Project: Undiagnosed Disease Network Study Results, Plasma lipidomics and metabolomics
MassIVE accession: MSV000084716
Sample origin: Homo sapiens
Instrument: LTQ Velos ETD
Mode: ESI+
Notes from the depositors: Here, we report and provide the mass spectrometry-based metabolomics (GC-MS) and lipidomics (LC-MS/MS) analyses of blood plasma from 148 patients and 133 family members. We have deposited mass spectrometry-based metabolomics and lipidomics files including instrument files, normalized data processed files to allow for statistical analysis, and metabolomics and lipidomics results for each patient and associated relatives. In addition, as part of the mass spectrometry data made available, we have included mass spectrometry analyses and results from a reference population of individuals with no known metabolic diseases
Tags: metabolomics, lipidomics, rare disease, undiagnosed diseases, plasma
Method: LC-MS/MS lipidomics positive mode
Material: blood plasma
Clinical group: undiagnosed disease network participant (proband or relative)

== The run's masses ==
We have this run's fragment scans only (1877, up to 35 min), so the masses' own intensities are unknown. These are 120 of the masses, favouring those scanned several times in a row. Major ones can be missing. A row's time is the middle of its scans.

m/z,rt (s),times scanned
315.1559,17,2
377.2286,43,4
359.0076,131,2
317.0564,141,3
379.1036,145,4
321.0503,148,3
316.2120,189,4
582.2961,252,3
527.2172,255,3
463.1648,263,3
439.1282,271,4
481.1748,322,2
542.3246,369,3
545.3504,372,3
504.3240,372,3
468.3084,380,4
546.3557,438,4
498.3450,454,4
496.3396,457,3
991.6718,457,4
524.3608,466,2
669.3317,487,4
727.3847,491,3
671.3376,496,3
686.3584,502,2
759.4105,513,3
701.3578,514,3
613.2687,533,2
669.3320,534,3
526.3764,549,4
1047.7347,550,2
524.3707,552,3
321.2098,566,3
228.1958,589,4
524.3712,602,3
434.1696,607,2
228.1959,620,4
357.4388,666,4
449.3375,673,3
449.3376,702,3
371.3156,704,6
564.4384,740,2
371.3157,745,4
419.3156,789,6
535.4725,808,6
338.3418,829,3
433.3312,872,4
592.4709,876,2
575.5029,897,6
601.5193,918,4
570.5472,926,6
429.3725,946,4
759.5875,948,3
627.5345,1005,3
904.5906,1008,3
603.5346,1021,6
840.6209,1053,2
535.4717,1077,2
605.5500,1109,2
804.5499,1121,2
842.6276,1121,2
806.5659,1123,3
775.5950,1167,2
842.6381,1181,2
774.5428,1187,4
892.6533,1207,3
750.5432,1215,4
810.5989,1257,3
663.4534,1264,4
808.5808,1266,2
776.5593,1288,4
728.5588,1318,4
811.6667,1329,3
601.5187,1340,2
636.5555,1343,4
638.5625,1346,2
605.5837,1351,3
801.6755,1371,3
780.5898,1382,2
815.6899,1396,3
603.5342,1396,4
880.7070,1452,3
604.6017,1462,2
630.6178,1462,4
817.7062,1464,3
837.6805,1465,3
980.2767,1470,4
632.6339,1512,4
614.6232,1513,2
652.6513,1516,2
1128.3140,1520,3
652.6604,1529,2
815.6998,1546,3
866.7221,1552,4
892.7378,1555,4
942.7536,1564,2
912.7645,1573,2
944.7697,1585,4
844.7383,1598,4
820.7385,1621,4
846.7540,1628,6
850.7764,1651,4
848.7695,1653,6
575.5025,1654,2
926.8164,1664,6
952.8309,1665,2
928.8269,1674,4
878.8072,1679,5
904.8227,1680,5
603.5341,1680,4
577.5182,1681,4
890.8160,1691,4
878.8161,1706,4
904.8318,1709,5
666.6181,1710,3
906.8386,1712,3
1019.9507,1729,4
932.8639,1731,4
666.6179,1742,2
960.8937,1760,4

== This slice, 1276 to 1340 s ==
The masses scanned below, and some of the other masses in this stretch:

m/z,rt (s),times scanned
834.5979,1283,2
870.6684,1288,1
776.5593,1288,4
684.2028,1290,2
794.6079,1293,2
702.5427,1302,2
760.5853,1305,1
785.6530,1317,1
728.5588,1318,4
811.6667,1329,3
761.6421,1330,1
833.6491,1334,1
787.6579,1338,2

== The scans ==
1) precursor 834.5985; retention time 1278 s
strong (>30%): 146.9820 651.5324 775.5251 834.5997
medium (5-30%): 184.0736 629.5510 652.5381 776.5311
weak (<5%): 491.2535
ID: Tentative composition C46H86NNaO8P+. Likely class: Glycerophospholipids.
Fragment ions: 146.9820 C2H5NaO4P+; 775.5251 C43H77NaO8P+ (C3H9N lost); 834.5997 precursor

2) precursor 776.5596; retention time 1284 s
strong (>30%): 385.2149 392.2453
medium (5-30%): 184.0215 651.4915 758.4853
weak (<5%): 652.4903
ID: The ion is C45H79NO7P+. A better scan would help confirm this.

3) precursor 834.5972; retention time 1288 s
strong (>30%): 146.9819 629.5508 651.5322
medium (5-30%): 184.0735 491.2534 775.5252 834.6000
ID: Tentative composition C46H86NNaO8P+. Likely class: Glycerophospholipids.
Fragment ions: 146.9819 C2H5NaO4P+; 491.2534 C25H41NaO6P+; 775.5252 C43H77NaO8P+ (C3H9N lost); 834.6000 precursor

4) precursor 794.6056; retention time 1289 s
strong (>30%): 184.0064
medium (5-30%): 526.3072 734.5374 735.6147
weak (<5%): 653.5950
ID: Tentative composition C46H85NO7P+. Likely class: Glycerophospholipids. A better scan would help confirm this.
Fragment ions: 526.3072 C28H47O7P+•

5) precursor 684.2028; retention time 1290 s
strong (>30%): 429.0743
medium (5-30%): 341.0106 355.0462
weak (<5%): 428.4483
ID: Reads as siloxane background ion. A better scan would help confirm this.

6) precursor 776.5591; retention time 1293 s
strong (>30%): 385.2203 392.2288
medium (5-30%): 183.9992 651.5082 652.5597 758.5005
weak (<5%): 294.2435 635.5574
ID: Tentative composition C45H79NO7P+. A better scan would help confirm this.

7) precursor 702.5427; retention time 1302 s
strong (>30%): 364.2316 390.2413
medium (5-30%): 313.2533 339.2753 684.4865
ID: The ion is C39H77NO7P+. Likely class: Glycerophospholipids. A better scan would help confirm this.
Fragment ions: 313.2533 C22H33O+; 390.2413 C19H37NO5P+

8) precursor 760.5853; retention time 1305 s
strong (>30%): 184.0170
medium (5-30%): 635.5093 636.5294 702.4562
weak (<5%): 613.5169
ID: The ion is C42H83NO8P+. A better scan would help confirm this.

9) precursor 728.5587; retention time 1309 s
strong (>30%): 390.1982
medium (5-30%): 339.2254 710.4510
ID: Tentative composition C41H79NO7P+.

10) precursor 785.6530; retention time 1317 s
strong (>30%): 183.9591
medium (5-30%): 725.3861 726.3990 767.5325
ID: Tentative composition C45H90N2O6P+. Some main peaks are unassigned, so the spectrum may be mixed.

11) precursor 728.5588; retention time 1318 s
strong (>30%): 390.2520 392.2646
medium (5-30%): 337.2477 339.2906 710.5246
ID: Tentative composition C41H79NO7P+. Likely class: Glycerophospholipids.
Fragment ions: 339.2906 C21H39O3+; 710.5246 C41H75O7P+•

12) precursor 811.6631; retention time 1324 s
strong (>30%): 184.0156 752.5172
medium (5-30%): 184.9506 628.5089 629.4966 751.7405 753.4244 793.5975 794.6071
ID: Tentative composition C45H93N2NaO6P+. A better scan would help confirm this. Some main peaks are unassigned, so the spectrum may be mixed.

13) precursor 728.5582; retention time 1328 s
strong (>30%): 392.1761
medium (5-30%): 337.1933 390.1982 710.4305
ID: Tentative composition C41H79NO7P+.

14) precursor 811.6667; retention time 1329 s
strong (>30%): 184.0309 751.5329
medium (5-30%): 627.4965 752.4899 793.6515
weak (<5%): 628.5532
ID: Probably SM 42:3;O2, C47H91N2O6P, as [M+H]+. A better scan would help confirm this.

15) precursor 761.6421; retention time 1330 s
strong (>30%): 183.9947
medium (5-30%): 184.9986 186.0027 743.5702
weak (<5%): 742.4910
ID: Tentative composition C43H88N2O6P+. The selected precursor is its M+2 isotope peak.

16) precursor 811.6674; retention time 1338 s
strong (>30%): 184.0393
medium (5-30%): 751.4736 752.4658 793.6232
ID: Probably SM 42:3;O2, C47H91N2O6P, as [M+H]+. A better scan would help confirm this.
Fragment ions: 184.0393 C11H6NO2+

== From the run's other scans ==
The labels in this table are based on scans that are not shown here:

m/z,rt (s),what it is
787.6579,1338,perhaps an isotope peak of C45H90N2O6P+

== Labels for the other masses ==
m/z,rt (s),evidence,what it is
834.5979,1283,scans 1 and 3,tentatively C46H86NNaO8P+
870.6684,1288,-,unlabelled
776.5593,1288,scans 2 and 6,probably C45H79NO7P+
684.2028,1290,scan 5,probably a siloxane background ion
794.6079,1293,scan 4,tentatively C46H85NO7P+
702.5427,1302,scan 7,probably C39H77NO7P+
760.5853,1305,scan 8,probably C42H83NO8P+
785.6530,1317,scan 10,tentatively C45H90N2O6P+ (the spectrum may be mixed)
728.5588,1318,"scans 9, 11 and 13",tentatively C41H79NO7P+
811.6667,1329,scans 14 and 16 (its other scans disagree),"likely SM 42:3;O2, C47H91N2O6P [M+H]+"
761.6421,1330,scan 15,perhaps an isotope peak of C43H88N2O6P+
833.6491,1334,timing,probably [M+Na]+ of the molecule that gives 811.6667 (likely SM 42:3;O2)

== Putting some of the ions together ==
- At 1329 s, 2 masses probably come from one molecule, likely SM 42:3;O2 (C47H91N2O6P): 811.6667 [M+H]+ and 833.6491 [M+Na]+.